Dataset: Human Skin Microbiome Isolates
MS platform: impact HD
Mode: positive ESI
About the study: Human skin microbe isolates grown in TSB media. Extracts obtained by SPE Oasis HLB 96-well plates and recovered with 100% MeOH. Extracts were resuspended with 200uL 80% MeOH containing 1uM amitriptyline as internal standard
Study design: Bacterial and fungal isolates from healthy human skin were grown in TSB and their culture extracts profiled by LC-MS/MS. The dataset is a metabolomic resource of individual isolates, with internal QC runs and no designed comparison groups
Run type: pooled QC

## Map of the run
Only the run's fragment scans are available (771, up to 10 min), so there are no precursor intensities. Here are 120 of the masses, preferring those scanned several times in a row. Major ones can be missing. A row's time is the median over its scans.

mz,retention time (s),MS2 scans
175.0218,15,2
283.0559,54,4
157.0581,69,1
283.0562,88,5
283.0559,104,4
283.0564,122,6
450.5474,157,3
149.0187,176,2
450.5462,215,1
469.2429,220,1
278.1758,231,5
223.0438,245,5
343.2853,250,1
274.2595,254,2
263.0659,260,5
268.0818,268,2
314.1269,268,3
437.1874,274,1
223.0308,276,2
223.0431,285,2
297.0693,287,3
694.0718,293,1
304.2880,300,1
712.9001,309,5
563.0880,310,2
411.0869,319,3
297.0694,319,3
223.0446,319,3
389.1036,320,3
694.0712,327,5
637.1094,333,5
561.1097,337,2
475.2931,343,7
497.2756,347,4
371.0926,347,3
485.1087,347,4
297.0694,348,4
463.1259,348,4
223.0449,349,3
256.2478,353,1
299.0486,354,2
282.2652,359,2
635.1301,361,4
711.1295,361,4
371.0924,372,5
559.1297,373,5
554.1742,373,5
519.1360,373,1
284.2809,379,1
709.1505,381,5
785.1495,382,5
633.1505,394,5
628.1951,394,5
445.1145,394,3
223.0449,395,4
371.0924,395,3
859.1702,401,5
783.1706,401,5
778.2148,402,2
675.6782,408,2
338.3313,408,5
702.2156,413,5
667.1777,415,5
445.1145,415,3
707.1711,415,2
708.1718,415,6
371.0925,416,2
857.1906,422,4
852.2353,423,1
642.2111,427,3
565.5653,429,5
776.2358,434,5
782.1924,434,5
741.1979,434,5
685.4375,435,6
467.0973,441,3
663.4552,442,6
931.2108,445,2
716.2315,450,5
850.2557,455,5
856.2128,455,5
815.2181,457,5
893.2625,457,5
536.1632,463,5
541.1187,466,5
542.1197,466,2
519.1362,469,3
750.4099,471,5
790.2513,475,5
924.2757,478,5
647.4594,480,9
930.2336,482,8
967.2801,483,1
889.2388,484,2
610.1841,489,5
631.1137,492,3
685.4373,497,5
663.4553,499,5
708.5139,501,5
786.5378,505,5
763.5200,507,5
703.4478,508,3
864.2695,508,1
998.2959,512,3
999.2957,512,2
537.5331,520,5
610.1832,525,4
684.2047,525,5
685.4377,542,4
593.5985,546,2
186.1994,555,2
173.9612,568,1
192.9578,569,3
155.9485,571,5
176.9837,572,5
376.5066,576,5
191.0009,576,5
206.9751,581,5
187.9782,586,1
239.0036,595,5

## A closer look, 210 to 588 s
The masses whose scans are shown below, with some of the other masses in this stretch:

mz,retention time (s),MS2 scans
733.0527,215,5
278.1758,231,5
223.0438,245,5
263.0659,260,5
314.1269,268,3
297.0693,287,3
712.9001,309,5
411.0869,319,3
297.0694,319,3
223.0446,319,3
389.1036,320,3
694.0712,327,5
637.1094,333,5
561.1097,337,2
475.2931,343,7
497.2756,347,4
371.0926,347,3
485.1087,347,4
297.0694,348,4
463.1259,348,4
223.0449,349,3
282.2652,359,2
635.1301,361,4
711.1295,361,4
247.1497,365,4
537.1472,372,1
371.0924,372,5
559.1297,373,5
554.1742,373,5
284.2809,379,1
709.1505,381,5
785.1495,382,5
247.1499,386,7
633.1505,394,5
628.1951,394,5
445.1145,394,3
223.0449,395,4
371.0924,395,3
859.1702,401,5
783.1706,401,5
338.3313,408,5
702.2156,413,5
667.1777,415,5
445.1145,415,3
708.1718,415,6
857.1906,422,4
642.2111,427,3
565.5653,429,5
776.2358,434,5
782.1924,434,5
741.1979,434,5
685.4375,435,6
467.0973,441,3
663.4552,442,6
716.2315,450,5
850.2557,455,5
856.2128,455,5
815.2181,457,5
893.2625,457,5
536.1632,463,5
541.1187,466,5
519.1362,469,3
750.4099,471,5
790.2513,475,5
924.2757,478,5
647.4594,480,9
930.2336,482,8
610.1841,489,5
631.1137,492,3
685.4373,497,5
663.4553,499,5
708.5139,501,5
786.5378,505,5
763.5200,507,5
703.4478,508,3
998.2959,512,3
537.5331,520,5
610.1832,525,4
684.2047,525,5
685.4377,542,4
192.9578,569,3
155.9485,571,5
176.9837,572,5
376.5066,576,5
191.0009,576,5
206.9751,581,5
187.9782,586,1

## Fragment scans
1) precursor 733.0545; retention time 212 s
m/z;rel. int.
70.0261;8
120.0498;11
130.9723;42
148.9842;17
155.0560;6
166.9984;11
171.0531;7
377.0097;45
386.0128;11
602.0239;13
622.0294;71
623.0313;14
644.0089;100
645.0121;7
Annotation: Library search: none. No formula scored well.

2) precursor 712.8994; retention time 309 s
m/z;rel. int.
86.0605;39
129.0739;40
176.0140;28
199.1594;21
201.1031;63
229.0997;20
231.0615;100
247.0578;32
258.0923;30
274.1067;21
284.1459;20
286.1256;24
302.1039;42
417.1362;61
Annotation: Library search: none. No formula scored well. By mass alone: 86.0605 C4H8NO+.

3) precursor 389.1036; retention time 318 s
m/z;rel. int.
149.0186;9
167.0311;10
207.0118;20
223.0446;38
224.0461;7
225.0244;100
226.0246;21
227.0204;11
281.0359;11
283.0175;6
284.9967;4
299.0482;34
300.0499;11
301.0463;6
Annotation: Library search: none. No formula scored well.

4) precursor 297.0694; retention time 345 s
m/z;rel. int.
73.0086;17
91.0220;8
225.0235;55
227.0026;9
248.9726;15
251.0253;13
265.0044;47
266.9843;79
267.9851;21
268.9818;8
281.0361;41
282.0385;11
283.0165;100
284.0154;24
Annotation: Reads as metal adduct ion. This scan alone may not settle the call.

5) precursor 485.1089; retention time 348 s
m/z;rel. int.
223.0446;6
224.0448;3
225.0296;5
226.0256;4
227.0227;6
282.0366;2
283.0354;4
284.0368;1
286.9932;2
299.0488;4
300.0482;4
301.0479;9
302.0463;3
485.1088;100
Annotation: Reads as siloxane background ion. This scan alone may not settle the call.

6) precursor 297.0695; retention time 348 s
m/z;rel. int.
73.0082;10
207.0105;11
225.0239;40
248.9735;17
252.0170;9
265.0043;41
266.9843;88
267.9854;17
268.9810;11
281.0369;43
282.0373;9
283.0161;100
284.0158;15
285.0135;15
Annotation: Reads as metal adduct ion.

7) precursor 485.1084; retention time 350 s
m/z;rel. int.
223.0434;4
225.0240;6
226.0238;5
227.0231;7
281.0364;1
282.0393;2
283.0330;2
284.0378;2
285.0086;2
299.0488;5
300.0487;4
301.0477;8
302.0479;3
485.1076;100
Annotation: Reads as siloxane background ion. This scan alone may not settle the call.

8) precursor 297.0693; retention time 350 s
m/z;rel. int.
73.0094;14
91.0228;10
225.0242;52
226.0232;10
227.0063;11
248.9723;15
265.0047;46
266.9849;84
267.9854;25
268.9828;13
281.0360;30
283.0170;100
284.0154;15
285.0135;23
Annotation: Reads as metal adduct ion.

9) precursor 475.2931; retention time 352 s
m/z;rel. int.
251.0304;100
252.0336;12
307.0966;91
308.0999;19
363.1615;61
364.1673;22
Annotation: Ion formula probably C26H35N8O+. Another ion of the same compound would help confirm this. Much of the strong signal is not assigned to this ion.

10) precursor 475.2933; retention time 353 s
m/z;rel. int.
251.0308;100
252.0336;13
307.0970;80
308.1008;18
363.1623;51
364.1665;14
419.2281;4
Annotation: Ion formula probably C26H35N8O+. Another ion of the same compound would help confirm this. Much of the strong signal is not assigned to this ion.

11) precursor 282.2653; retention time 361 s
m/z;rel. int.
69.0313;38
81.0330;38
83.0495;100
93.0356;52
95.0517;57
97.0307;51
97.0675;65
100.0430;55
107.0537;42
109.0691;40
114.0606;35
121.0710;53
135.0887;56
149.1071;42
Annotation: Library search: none. No formula scored well. By mass alone: 81.0330 C5H5O+.

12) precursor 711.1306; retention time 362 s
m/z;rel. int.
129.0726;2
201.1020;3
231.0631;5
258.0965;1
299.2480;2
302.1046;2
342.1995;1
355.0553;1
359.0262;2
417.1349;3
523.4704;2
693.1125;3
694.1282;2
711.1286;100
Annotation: Ion formula probably C28H33NaO18P+.
Peaks: m/z 711.1286 C28H33NaO18P+ precursor | m/z 694.1282 C28H32NaO17P+• | m/z 355.0553 C13H17NaO8P+ | m/z 302.1046 C15H20NaO3P+•

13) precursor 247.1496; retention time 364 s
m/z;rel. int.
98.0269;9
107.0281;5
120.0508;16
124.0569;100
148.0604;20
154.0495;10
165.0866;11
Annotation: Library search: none. No formula scored well.

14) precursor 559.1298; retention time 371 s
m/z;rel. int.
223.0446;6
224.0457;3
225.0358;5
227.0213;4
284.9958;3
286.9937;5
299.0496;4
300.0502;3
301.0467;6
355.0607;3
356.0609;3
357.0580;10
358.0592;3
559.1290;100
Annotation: Ion formula probably C26H25ClN6NaO3S+. This scan alone may not settle the call.
Possible structures for C26H25ClN6O3S [M+Na]+ (probability): 8% N#CCCN(C1CCCC1)S(=O)(=O)c1ccc(Nc2ncc3c(n2)-c2ccc(Cl)cc2NC(=O)C3)cc1 | 3% [C-]#[N+]CCN(C1CCCC1)S(=O)(=O)c1ccc(Nc2ncc3c(n2)-c2ccc(Cl)cc2NC(=O)C3)cc1 | 89% none of these

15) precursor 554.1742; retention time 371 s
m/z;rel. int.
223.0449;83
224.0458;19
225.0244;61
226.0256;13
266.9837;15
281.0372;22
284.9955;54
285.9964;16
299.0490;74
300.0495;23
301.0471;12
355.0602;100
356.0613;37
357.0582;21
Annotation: Ion formula probably C26H29ClN7O3S+. Another ion of the same compound would help confirm this.
Peaks: m/z 225.0244 C10H10ClN2S+

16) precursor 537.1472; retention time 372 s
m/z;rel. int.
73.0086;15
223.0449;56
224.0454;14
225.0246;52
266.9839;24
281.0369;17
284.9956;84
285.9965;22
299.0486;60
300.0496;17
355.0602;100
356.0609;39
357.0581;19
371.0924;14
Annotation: Ion formula probably C26H26ClN6O3S+. Another ion of the same compound would help confirm this.
Peaks: m/z 371.0924 C16H15N6O3S+ | m/z 225.0246 C10H10ClN2S+ | m/z 223.0449 C14H9NS+•

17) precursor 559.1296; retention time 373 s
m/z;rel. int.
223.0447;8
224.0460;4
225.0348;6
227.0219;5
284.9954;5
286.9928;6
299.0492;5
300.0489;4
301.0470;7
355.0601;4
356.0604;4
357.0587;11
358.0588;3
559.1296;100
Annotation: Ion formula probably C26H25ClN6NaO3S+. This scan alone may not settle the call.
Peaks: m/z 559.1296 C26H25ClN6NaO3S+ precursor | m/z 357.0587 C22H13O3S+
Possible structures for C26H25ClN6O3S [M+Na]+ (probability): 8% N#CCCN(C1CCCC1)S(=O)(=O)c1ccc(Nc2ncc3c(n2)-c2ccc(Cl)cc2NC(=O)C3)cc1 | 3% [C-]#[N+]CCN(C1CCCC1)S(=O)(=O)c1ccc(Nc2ncc3c(n2)-c2ccc(Cl)cc2NC(=O)C3)cc1 | 89% none of these

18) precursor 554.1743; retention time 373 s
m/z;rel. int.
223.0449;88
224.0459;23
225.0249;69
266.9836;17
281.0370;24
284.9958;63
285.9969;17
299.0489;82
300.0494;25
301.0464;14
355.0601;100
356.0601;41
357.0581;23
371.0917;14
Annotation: Ion formula probably C26H29ClN7O3S+. Another ion of the same compound would help confirm this.
Peaks: m/z 225.0249 C10H10ClN2S+

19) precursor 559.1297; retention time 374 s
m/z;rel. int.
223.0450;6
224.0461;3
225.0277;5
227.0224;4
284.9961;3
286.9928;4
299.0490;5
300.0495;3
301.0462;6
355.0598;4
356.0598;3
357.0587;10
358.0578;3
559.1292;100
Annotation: Ion formula probably C26H25ClN6NaO3S+. This scan alone may not settle the call.
Peaks: m/z 559.1292 C26H25ClN6NaO3S+ precursor | m/z 357.0587 C22H13O3S+
Possible structures for C26H25ClN6O3S [M+Na]+ (probability): 8% N#CCCN(C1CCCC1)S(=O)(=O)c1ccc(Nc2ncc3c(n2)-c2ccc(Cl)cc2NC(=O)C3)cc1 | 3% [C-]#[N+]CCN(C1CCCC1)S(=O)(=O)c1ccc(Nc2ncc3c(n2)-c2ccc(Cl)cc2NC(=O)C3)cc1 | 89% none of these

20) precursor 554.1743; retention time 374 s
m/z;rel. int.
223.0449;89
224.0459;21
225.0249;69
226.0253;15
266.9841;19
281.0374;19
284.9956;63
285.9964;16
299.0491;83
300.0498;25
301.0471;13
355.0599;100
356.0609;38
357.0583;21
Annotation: Ion formula probably C26H29ClN7O3S+. Another ion of the same compound would help confirm this.
Peaks: m/z 225.0249 C10H10ClN2S+

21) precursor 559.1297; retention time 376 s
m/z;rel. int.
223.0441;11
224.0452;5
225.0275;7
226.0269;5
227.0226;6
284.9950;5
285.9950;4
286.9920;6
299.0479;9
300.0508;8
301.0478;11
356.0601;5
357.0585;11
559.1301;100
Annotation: Ion formula probably C26H25ClN6NaO3S+. This scan alone may not settle the call.
Peaks: m/z 559.1301 C26H25ClN6NaO3S+ precursor | m/z 357.0585 C22H13O3S+ | m/z 225.0275 C10H6N2NaO3+
Possible structures for C26H25ClN6O3S [M+Na]+ (probability): 8% N#CCCN(C1CCCC1)S(=O)(=O)c1ccc(Nc2ncc3c(n2)-c2ccc(Cl)cc2NC(=O)C3)cc1 | 3% [C-]#[N+]CCN(C1CCCC1)S(=O)(=O)c1ccc(Nc2ncc3c(n2)-c2ccc(Cl)cc2NC(=O)C3)cc1 | 89% none of these

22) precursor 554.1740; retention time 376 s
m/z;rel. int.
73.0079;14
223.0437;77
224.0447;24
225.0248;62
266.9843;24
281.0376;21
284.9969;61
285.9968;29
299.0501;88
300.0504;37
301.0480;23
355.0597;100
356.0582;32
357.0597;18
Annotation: Ion formula probably C26H29ClN7O3S+. Another ion of the same compound would help confirm this.
Peaks: m/z 357.0597 C19H16ClNO2S+• | m/z 301.0480 C14H10ClN4O2+ | m/z 285.9968 C14H7ClN2OS+• | m/z 225.0248 C10H10ClN2S+

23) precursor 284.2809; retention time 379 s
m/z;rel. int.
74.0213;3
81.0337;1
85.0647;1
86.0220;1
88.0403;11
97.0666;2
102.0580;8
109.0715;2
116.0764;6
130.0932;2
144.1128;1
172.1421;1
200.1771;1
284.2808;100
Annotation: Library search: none. No formula scored well. By mass alone: 81.0337 C5H5O+.

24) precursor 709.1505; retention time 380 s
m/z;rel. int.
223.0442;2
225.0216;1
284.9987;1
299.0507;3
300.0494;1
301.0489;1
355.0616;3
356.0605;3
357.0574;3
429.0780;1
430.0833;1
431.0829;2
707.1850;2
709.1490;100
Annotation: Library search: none. Ranked ion formulas (unconfirmed): C31H30N2NaO16+, score 0.27.

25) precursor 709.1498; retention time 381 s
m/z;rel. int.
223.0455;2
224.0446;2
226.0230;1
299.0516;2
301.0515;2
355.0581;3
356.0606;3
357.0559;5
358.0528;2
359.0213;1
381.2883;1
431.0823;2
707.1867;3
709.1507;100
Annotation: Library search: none. Ranked ion formulas (unconfirmed): C31H30N2NaO16+, score 0.25.

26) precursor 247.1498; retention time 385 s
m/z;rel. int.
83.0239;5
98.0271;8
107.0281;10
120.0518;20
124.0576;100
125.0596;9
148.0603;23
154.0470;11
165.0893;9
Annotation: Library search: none. No formula scored well.

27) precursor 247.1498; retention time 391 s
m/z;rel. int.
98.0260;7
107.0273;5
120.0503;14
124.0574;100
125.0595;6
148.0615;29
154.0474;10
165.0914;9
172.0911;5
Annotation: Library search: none. No formula scored well.

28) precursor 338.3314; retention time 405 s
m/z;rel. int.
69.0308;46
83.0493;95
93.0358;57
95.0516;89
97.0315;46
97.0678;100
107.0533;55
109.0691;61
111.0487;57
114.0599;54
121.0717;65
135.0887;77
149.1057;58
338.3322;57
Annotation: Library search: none. No formula scored well. By mass alone: 83.0493 C5H7O+.

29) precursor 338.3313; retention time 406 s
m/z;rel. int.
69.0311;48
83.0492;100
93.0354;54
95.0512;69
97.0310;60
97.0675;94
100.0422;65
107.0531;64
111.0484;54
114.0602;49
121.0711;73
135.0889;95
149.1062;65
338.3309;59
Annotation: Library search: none. No formula scored well. By mass alone: 83.0492 C5H7O+.

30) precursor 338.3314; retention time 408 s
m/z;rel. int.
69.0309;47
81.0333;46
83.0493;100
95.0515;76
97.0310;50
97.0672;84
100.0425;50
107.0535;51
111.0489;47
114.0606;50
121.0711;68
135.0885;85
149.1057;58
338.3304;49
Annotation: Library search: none. No formula scored well. By mass alone: 83.0493 C5H7O+, 81.0333 C5H5O+.

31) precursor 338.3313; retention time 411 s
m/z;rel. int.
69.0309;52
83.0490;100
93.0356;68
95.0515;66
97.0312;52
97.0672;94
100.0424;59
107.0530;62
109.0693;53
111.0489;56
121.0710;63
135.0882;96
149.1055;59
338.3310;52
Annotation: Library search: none. No formula scored well. By mass alone: 83.0490 C5H7O+.

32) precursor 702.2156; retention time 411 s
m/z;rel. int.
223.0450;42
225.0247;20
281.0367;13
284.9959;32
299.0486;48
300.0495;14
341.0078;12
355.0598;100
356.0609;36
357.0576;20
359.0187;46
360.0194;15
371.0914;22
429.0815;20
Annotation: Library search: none. Ranked ion formulas (unconfirmed): C32H36N3O15+, score 0.17.

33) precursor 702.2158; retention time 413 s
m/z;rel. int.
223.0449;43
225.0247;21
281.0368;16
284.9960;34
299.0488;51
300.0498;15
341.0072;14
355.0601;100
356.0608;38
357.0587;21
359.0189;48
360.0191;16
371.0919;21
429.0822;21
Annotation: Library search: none. Ranked ion formulas (unconfirmed): C32H36N3O15+, score 0.34.

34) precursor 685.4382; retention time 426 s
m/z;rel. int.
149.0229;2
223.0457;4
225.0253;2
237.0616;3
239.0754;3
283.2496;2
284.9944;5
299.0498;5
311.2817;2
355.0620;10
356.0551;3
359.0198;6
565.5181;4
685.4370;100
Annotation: Ion formula probably C42H63NaO4P+. Another ion of the same compound would help confirm this.

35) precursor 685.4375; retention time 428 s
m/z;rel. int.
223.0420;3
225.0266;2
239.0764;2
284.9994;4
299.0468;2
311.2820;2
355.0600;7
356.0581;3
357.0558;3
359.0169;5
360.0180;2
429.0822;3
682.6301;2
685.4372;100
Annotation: The ion is C42H63NaO4P+. Another ion of the same compound would help confirm this.

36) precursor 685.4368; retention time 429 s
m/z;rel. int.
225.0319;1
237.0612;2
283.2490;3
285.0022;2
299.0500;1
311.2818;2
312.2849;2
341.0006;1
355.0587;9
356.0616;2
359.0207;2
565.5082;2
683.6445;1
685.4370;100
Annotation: Ion formula probably C37H67O7P2+. This scan alone may not settle the call.

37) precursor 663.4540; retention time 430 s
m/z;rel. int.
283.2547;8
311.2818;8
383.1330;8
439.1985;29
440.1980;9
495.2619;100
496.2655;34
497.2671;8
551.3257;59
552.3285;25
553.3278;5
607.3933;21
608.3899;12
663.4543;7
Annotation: The ion is C42H64O4P+. This scan alone may not settle the call.

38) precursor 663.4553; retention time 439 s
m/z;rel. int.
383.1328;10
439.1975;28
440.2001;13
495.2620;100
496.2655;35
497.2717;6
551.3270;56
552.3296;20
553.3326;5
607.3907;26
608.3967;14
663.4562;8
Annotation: The ion is C42H64O4P+. This scan alone may not settle the call.

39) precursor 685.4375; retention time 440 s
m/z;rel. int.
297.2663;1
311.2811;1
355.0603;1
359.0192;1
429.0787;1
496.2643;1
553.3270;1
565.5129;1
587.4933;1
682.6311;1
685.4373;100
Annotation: Ion formula probably C37H67O7P2+. This scan alone may not settle the call.

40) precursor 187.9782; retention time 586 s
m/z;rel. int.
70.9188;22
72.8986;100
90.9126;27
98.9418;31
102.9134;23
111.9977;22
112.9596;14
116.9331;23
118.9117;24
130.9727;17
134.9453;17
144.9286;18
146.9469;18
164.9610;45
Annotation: Reads as inorganic or metal-containing ion.

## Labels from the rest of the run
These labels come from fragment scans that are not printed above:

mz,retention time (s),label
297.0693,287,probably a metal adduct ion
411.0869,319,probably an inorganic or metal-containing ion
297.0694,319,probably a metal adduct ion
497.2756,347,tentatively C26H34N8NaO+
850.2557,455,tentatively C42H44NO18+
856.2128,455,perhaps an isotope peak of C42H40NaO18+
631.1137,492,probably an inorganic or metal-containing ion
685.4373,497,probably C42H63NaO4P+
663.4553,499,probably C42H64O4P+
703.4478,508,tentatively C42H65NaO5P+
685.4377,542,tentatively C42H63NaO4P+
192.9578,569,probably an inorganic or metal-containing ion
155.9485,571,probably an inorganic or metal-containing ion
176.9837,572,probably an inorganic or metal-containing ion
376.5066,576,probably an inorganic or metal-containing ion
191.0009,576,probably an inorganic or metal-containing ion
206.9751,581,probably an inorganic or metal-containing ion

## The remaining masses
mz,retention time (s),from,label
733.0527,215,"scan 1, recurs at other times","not assigned (perhaps background, or a peak's tail)"
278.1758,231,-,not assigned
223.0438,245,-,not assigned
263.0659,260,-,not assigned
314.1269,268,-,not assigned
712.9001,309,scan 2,not assigned
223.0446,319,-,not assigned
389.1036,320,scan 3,not assigned
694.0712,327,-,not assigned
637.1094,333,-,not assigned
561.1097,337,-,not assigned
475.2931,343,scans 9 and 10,tentatively C26H35N8O+ (the spectrum may be mixed)
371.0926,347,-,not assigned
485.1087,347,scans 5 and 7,probably a siloxane background ion
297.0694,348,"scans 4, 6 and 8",probably a metal adduct ion
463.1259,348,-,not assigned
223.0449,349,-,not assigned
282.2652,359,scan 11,not assigned
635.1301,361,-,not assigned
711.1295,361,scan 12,tentatively C28H33NaO18P+
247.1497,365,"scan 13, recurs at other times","not assigned (perhaps background, or a peak's tail)"
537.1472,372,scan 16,tentatively C26H26ClN6O3S+
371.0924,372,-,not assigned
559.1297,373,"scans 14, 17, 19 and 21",tentatively C26H25ClN6NaO3S+
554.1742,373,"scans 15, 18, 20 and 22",tentatively C26H29ClN7O3S+
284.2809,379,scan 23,not assigned
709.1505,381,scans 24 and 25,not assigned
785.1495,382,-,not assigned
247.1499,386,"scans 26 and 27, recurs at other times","not assigned (perhaps background, or a peak's tail)"
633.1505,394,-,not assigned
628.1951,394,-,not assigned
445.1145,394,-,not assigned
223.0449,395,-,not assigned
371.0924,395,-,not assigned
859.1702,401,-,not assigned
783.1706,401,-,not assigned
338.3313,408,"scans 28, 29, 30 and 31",not assigned
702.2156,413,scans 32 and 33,not assigned
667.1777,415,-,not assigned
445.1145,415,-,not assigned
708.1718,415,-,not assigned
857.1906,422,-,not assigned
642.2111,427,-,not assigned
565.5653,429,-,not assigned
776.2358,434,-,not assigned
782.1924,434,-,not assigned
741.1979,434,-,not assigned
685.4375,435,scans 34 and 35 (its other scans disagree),tentatively C42H63NaO4P+
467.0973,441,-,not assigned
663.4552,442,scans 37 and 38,probably C42H64O4P+
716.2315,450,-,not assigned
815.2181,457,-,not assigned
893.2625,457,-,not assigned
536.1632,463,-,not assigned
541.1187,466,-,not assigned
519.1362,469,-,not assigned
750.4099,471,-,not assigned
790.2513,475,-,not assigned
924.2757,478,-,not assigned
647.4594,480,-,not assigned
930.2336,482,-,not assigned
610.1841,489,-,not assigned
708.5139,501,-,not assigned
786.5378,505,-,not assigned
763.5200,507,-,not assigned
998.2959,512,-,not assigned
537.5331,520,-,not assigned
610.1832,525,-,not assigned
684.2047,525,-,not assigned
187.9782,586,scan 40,probably an inorganic or metal-containing ion